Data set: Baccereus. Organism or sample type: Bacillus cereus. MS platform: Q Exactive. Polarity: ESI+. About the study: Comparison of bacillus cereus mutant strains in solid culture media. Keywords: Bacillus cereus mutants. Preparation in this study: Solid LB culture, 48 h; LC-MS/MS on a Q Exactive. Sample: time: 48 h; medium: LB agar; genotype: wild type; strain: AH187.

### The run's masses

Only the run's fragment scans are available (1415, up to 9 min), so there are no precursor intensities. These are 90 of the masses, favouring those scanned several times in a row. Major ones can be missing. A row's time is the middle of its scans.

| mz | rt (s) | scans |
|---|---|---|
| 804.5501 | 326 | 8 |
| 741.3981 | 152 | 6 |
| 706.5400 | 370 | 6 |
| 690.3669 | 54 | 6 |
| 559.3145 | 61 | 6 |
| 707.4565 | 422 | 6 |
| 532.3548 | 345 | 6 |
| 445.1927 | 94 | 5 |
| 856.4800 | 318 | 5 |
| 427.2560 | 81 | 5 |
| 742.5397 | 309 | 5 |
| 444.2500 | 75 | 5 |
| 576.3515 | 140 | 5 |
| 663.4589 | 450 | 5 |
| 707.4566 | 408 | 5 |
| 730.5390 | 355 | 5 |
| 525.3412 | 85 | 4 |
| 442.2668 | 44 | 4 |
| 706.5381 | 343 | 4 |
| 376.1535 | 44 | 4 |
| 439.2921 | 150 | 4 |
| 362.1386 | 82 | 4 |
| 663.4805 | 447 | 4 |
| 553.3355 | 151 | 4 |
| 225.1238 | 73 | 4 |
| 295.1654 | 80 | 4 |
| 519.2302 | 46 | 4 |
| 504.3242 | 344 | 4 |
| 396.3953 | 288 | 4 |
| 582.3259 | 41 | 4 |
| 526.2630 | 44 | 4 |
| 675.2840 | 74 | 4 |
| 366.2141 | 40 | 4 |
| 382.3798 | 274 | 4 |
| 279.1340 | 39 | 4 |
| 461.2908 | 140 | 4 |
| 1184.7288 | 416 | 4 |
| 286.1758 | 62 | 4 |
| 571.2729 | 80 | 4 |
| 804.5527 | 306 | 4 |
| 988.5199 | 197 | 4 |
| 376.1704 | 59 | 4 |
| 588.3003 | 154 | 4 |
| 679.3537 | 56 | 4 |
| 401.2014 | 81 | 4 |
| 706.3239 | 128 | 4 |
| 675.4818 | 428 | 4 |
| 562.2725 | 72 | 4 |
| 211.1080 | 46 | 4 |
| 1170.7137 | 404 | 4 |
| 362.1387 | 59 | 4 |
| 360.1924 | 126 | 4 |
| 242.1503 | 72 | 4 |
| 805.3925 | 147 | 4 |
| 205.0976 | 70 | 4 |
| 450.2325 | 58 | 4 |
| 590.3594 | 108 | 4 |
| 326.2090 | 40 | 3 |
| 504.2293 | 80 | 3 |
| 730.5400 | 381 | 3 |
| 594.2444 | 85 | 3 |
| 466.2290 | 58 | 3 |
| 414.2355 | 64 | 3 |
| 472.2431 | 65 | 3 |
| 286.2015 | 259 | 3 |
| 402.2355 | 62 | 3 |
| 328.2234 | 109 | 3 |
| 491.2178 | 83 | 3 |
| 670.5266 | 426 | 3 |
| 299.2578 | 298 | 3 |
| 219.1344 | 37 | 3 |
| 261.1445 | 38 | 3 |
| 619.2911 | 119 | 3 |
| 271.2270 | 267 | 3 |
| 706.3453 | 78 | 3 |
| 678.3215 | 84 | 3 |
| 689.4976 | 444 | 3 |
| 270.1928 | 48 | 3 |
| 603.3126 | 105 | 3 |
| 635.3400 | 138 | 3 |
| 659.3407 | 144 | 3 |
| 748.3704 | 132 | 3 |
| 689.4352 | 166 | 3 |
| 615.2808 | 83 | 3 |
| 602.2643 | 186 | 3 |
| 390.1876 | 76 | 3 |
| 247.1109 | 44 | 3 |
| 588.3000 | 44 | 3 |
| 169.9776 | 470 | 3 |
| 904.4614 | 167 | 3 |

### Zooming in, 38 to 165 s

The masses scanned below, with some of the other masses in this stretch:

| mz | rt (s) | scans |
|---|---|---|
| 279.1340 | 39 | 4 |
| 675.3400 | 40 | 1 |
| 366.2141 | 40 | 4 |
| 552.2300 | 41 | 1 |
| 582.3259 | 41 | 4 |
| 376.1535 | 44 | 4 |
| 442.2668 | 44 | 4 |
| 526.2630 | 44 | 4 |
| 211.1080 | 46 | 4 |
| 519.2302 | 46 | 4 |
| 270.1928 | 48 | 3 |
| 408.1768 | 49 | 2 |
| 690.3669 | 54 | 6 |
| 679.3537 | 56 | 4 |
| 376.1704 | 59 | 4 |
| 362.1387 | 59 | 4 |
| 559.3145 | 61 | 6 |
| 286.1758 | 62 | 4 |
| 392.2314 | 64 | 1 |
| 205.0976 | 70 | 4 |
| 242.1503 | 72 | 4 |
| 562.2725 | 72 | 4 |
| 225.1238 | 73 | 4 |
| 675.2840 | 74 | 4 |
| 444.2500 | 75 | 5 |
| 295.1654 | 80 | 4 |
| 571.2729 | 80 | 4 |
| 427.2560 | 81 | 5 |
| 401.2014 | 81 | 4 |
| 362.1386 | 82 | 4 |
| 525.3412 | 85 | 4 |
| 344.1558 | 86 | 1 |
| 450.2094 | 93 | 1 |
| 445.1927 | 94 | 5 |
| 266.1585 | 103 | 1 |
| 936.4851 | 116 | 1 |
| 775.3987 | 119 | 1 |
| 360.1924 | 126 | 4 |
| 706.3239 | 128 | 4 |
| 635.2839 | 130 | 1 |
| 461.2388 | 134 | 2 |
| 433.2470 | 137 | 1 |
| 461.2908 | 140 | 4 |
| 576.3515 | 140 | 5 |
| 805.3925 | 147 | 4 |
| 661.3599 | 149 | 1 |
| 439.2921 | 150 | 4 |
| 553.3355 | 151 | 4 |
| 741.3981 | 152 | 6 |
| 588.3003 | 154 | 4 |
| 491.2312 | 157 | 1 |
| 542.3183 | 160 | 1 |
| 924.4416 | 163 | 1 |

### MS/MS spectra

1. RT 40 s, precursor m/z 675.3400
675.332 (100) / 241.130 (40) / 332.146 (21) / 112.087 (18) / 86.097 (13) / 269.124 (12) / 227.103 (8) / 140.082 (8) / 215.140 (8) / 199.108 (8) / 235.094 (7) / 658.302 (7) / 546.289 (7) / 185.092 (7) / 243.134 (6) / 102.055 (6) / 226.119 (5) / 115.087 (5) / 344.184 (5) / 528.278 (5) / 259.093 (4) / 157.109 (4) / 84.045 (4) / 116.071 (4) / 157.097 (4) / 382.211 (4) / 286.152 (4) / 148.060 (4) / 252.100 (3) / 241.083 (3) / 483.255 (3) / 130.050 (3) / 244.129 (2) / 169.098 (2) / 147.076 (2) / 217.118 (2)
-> Small ions: 157.097 C7H13N2O2+, 140.082 C6H10N3O+, 130.050 C5H8NO3+, 116.071 C5H10NO2+, 115.087 C5H11N2O+, 112.087 C5H10N3+, 102.055 C4H8NO2+, 86.097 C5H12N+, 84.045 C4H6NO+. Possible markers: 86.097 (leucine or isoleucine immonium).

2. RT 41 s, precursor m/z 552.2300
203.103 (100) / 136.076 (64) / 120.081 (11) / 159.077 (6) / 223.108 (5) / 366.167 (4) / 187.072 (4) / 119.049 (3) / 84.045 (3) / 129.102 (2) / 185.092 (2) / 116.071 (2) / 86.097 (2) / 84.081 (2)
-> Tentatively CC(NC(=O)C(N)CC(=O)O)C(=O)NC(Cc1ccc(O)cc1)C(=O)N1CCCC1C(=O)NC(CO)C(=O)O or a related isomer (C24H33N5O10, [M+H]+). Estimated probability 0.53.
Assigned peaks:
m/z 366.167 C17H24N3O6+
m/z 223.108 C11H15N2O3+
m/z 203.103 C8H15N2O4+
m/z 159.077 C6H11N2O3+
m/z 136.076 C8H10NO+
m/z 120.081 C8H10N+

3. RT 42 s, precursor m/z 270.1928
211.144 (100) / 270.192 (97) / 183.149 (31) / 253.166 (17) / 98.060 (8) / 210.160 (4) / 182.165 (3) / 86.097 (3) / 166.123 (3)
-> Tentatively cyclo(L-Leu-Arg), CC(C)CC1NC(=O)C(CCCNC(=N)N)NC1=O or a related isomer (C12H23N5O2, [M+H]+). Estimated probability 0.51.
Assigned peaks:
m/z 270.192 precursor
m/z 253.166 C12H21N4O2+ loss of NH3
m/z 211.144 C11H19N2O2+ loss of CH5N3
m/z 183.149 C10H19N2O+ loss of C2H5N3O
m/z 98.060 C5H8NO+
Possible structures for C12H23N5O2 [M+H]+ (probability):
cyclo(L-Leu-Arg), CC(C)CC1NC(=O)C(CCCNC(=N)N)NC1=O: 36%
CCC(C)C1NC(=O)C(CCCNC(=N)N)NC1=O (in silico): 8%
none of these: 56%

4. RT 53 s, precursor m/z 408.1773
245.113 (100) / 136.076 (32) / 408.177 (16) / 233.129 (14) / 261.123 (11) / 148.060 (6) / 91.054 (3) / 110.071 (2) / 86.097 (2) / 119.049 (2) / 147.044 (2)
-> Likely Tyr-Pro-Glu, NC(Cc1ccc(O)cc1)C(=O)N1CCCC1C(=O)NC(CCC(=O)O)C(=O)O or a close isomer (C19H25N3O7, [M+H]+). Estimated probability 0.77.
Assigned peaks:
m/z 408.177 precursor
m/z 261.123 C14H17N2O3+
m/z 245.113 C10H17N2O5+
m/z 233.129 C13H17N2O2+
m/z 148.060 C5H10NO4+
m/z 136.076 C8H10NO+

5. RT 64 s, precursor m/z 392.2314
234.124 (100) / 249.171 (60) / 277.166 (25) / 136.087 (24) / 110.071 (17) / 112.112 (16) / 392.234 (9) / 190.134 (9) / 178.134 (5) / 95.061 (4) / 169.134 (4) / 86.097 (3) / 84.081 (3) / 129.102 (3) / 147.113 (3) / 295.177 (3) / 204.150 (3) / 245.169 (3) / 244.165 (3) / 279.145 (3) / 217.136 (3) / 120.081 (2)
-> Small ions: 136.087 C7H10N3+, 112.112 C7H14N+, 110.071 C5H8N3+. Possible markers: 110.071 (histidine immonium).

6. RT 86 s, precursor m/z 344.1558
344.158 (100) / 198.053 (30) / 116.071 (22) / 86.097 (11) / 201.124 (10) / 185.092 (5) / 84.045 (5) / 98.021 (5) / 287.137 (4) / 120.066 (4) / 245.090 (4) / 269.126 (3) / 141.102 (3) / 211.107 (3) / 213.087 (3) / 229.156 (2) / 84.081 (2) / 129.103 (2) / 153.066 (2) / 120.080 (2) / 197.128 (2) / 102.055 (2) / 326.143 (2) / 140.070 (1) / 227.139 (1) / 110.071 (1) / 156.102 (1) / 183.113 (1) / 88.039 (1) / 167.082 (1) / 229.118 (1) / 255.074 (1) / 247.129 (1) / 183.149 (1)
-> Small ions: 153.066 C7H9N2O2+, 141.102 C7H13N2O+, 129.103 C6H13N2O+, 120.080 C8H10N+, 120.066 C4H10NO3+, 116.071 C5H10NO2+, 102.055 C4H8NO2+, 86.097 C5H12N+, 84.081 C5H10N+, 84.045 C4H6NO+. Possible markers: 86.097 (leucine or isoleucine immonium), 84.045 (glutamate or glutamine fragment). Candidate ion formulas, none certain: C13H22N5O6+, score 0.28.

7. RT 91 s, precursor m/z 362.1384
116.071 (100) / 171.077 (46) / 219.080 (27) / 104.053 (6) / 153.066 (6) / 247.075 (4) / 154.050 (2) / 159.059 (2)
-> Tentatively Asp-Met-Pro, CSCCC(NC(=O)C(N)CC(=O)O)C(=O)N1CCCC1C(=O)O or a related isomer (C14H23N3O6S, [M+H]+). Estimated probability 0.53.
Assigned peaks:
m/z 247.075 C9H15N2O4S+
m/z 219.080 C8H15N2O3S+
m/z 171.077 C7H11N2O3+
m/z 153.066 C7H9N2O2+
m/z 116.071 C5H10NO2+
m/z 104.053 C4H10NS+
Possible structures for C14H23N3O6S [M+H]+ (probability):
Asp-Met-Pro, CSCCC(NC(=O)C(N)CC(=O)O)C(=O)N1CCCC1C(=O)O: 41%
Met-Asp-Pro, CSCCC(N)C(=O)NC(CC(=O)O)C(=O)N1CCCC1C(=O)O: 4%
none of these: 55%

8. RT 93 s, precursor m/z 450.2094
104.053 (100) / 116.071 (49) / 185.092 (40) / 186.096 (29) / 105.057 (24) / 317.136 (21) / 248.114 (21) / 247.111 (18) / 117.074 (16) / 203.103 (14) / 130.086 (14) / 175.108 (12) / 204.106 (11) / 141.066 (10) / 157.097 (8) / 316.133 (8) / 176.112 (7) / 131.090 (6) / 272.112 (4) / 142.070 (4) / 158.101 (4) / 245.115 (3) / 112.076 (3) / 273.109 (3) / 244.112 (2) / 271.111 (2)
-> Best ion formula, uncertain: C18H33N4O7S+. The selected precursor is its M+1 isotope peak. Estimated probability 0.73.

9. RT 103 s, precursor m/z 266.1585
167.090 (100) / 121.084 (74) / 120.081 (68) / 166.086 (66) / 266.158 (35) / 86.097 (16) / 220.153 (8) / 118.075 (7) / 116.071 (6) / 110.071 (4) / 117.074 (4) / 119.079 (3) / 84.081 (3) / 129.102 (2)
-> Small ions: 120.081 C8H10N+, 116.071 C5H10NO2+, 86.097 C5H12N+. Possible markers: 120.081 (phenylalanine immonium), 86.097 (leucine or isoleucine immonium).

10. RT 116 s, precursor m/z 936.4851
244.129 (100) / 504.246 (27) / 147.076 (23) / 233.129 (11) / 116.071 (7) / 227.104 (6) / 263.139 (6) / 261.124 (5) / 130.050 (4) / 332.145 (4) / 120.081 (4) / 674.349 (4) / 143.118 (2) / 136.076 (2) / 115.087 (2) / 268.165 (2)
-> Small ions: 147.076 C5H11N2O3+, 116.071 C5H10NO2+.

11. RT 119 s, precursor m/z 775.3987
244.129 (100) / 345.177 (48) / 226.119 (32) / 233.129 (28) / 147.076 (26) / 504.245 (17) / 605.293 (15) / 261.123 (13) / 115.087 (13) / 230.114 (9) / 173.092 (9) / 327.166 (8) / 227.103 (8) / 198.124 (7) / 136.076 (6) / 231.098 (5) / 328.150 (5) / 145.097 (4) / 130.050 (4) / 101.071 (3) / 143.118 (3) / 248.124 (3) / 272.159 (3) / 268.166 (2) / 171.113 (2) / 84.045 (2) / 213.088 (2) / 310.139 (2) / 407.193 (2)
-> Ion C36H55N8O11+, likely [M+H]+ of C36H54N8O11; structure open. Estimated probability 0.93. Likely class: Carboxylic acids and derivatives.
Assigned peaks:
m/z 605.293 C28H41N6O9+
m/z 328.150 C14H22N3O6+
m/z 261.123 C14H17N2O3+
m/z 244.129 C10H18N3O4+
m/z 233.129 C13H17N2O2+
m/z 231.098 C9H15N2O5+
m/z 230.114 C9H16N3O4+
m/z 227.103 C10H15N2O4+
m/z 226.119 C10H16N3O3+
m/z 198.124 C9H16N3O2+
m/z 173.092 C7H13N2O3+
m/z 147.076 C5H11N2O3+
m/z 145.097 C6H13N2O2+
m/z 136.076 C8H10NO+
m/z 130.050 C5H8NO3+
m/z 115.087 C5H11N2O+

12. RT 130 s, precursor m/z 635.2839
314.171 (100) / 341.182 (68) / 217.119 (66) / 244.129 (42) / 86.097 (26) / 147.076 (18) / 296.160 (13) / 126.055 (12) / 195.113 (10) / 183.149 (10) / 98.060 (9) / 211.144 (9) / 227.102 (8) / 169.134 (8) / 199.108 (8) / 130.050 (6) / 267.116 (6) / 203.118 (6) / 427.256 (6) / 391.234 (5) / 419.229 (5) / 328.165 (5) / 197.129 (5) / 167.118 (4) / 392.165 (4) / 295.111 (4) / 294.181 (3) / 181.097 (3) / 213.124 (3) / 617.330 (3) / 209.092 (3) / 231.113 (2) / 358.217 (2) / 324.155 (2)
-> Small ions: 169.134 C9H17N2O+, 147.076 C5H11N2O3+, 130.050 C5H8NO3+, 126.055 C6H8NO2+, 98.060 C5H8NO+, 86.097 C5H12N+. Possible markers: 86.097 (leucine or isoleucine immonium).

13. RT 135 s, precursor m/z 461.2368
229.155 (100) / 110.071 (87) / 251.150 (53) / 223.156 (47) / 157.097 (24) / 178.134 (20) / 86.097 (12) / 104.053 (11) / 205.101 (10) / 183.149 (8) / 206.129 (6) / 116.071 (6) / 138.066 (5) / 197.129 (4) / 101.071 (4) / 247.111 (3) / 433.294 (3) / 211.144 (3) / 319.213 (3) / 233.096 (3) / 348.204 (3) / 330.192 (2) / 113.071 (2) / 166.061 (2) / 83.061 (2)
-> Small ions: 157.097 C7H13N2O2+, 138.066 C6H8N3O+, 116.071 C5H10NO2+, 110.071 C5H8N3+, 86.097 C5H12N+. Possible markers: 110.071 (histidine immonium). Candidate ion formulas, none certain: C18H33N6O8+, score 0.13.

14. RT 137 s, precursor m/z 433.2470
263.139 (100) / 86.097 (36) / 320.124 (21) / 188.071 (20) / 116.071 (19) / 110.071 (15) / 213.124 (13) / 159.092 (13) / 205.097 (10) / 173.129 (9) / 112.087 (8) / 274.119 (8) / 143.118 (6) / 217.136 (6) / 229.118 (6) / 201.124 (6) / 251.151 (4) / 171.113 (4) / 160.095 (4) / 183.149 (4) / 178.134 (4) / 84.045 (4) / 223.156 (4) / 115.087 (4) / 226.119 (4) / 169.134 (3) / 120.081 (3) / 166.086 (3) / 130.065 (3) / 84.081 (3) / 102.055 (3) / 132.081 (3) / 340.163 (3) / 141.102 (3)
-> Small ions: 173.129 C8H17N2O2+, 159.092 C10H11N2+, 143.118 C7H15N2O+, 116.071 C5H10NO2+, 112.087 C5H10N3+, 110.071 C5H8N3+, 86.097 C5H12N+. Possible markers: 86.097 (leucine or isoleucine immonium).

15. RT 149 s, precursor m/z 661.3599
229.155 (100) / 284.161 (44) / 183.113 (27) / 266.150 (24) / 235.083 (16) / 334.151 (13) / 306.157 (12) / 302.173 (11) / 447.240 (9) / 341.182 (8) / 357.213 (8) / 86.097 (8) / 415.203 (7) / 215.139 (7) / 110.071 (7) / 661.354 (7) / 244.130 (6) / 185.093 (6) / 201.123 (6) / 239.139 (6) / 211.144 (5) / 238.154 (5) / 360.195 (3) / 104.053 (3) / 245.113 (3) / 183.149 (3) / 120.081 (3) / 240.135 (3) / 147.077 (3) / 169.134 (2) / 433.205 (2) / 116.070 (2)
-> Small ions: 110.071 C5H8N3+, 86.097 C5H12N+.

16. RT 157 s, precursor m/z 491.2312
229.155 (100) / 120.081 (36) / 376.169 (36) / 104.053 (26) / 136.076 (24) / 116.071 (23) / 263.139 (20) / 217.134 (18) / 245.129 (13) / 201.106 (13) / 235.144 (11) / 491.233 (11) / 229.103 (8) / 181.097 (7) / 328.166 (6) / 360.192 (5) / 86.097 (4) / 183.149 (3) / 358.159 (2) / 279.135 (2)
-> Small ions: 136.076 C8H10NO+, 120.081 C8H10N+, 116.071 C5H10NO2+. Possible markers: 136.076 (tyrosine immonium), 120.081 (phenylalanine immonium).

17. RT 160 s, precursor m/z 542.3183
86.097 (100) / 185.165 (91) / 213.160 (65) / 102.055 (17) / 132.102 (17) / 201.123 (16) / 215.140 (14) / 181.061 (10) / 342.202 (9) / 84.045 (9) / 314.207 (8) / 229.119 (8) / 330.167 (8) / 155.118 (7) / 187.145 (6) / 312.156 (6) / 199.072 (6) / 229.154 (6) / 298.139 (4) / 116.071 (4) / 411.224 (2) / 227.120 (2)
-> Best ion formula, uncertain: C25H44N5O8+. Estimated probability 0.55.
Assigned peaks:
m/z 342.202 C16H28N3O5+
m/z 330.167 C14H24N3O6+
m/z 314.207 C15H28N3O4+
m/z 312.156 C14H22N3O5+
m/z 298.139 C13H20N3O5+
m/z 229.154 C11H21N2O3+
m/z 229.119 C10H17N2O4+
m/z 215.140 C10H19N2O3+
m/z 213.160 C11H21N2O2+
m/z 201.123 C9H17N2O3+
m/z 199.072 C8H11N2O4+
m/z 187.145 C9H19N2O2+
m/z 185.165 C10H21N2O+
m/z 181.061 C8H9N2O3+
m/z 155.118 C8H15N2O+
m/z 132.102 C6H14NO2+
m/z 116.071 C5H10NO2+
m/z 102.055 C4H8NO2+
m/z 86.097 C5H12N+
m/z 84.045 C4H6NO+

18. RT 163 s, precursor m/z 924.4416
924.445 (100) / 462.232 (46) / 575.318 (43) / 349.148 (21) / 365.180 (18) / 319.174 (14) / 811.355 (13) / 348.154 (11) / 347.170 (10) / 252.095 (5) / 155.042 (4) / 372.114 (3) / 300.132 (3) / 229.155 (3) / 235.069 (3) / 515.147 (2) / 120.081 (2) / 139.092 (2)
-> Ion C42H63N9NaO13+, likely [M+Na]+ of C42H63N9O13; structure open. Estimated probability 0.75.
Assigned peaks:
m/z 924.445 precursor
m/z 811.355 C39H51N6O13+
m/z 229.155 C11H21N2O3+
m/z 120.081 C8H10N+

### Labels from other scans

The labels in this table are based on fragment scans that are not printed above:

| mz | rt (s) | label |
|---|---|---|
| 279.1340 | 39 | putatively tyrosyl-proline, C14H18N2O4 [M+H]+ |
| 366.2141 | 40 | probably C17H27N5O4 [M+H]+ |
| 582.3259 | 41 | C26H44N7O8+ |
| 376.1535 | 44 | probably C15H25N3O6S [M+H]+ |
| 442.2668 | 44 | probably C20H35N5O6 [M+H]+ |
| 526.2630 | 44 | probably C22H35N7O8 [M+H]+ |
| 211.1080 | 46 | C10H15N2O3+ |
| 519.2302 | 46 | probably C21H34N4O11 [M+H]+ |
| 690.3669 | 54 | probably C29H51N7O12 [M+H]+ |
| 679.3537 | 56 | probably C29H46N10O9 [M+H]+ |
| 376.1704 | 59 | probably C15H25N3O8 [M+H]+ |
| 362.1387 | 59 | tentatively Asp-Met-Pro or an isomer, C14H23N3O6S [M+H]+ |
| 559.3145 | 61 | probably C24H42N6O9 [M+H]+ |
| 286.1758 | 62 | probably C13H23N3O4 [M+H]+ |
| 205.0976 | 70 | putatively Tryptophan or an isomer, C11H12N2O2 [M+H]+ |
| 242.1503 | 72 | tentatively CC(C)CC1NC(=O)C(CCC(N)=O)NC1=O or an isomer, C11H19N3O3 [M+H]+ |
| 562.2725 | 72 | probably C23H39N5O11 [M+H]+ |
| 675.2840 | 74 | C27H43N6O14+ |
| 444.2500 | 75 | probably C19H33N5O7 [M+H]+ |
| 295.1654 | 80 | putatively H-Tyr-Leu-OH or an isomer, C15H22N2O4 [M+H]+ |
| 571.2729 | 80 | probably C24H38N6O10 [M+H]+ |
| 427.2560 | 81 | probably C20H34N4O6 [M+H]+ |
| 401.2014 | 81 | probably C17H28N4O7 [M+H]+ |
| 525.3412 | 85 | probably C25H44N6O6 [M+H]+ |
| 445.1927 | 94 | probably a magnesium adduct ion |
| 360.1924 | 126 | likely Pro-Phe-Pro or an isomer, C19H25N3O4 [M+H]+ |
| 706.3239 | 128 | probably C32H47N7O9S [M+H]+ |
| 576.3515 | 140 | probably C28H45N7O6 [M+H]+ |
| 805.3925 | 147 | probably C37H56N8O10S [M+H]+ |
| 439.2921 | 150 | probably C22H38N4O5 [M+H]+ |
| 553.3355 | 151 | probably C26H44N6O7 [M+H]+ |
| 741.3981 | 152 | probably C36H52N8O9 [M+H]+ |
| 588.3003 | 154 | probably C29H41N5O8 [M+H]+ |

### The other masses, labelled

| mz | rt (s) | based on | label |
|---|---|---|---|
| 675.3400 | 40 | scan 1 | no label |
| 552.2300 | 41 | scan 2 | tentatively CC(NC(=O)C(N)CC(=O)O)C(=O)NC(Cc1ccc(O)cc1)C(=O)N1CCCC1C(=O)NC(CO)C(=O)O or an isomer, C24H33N5O10 [M+H]+ |
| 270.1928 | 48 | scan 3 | tentatively cyclo(L-Leu-Arg) or an isomer, C12H23N5O2 [M+H]+ |
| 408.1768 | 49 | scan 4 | likely Tyr-Pro-Glu or an isomer, C19H25N3O7 [M+H]+ |
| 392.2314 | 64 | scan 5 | no label |
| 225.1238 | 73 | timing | probably [M+H-NH3]+ of the molecule that gives 242.1503 (tentatively CC(C)CC1NC(=O)C(CCC(N)=O)NC1=O or an isomer) |
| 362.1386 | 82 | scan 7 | tentatively Asp-Met-Pro or an isomer, C14H23N3O6S [M+H]+ |
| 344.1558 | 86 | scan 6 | no label |
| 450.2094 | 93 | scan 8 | perhaps an isotope peak of C18H33N4O7S+ |
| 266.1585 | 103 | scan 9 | no label |
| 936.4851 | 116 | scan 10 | no label |
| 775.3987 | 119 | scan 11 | probably C36H54N8O11 [M+H]+ |
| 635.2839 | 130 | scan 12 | no label |
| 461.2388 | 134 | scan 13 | no label |
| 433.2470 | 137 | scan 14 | no label |
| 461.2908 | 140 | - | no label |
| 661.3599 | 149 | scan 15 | no label |
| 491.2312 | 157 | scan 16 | no label |
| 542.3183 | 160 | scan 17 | tentatively C25H44N5O8+ |
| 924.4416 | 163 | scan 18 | probably C42H63N9O13 [M+Na]+ |

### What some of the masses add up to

- At 72 s, 2 masses probably come from one molecule, tentatively CC(C)CC1NC(=O)C(CCC(N)=O)NC1=O or an isomer (C11H19N3O3): 242.1503 [M+H]+ and 225.1238 [M+H-NH3]+.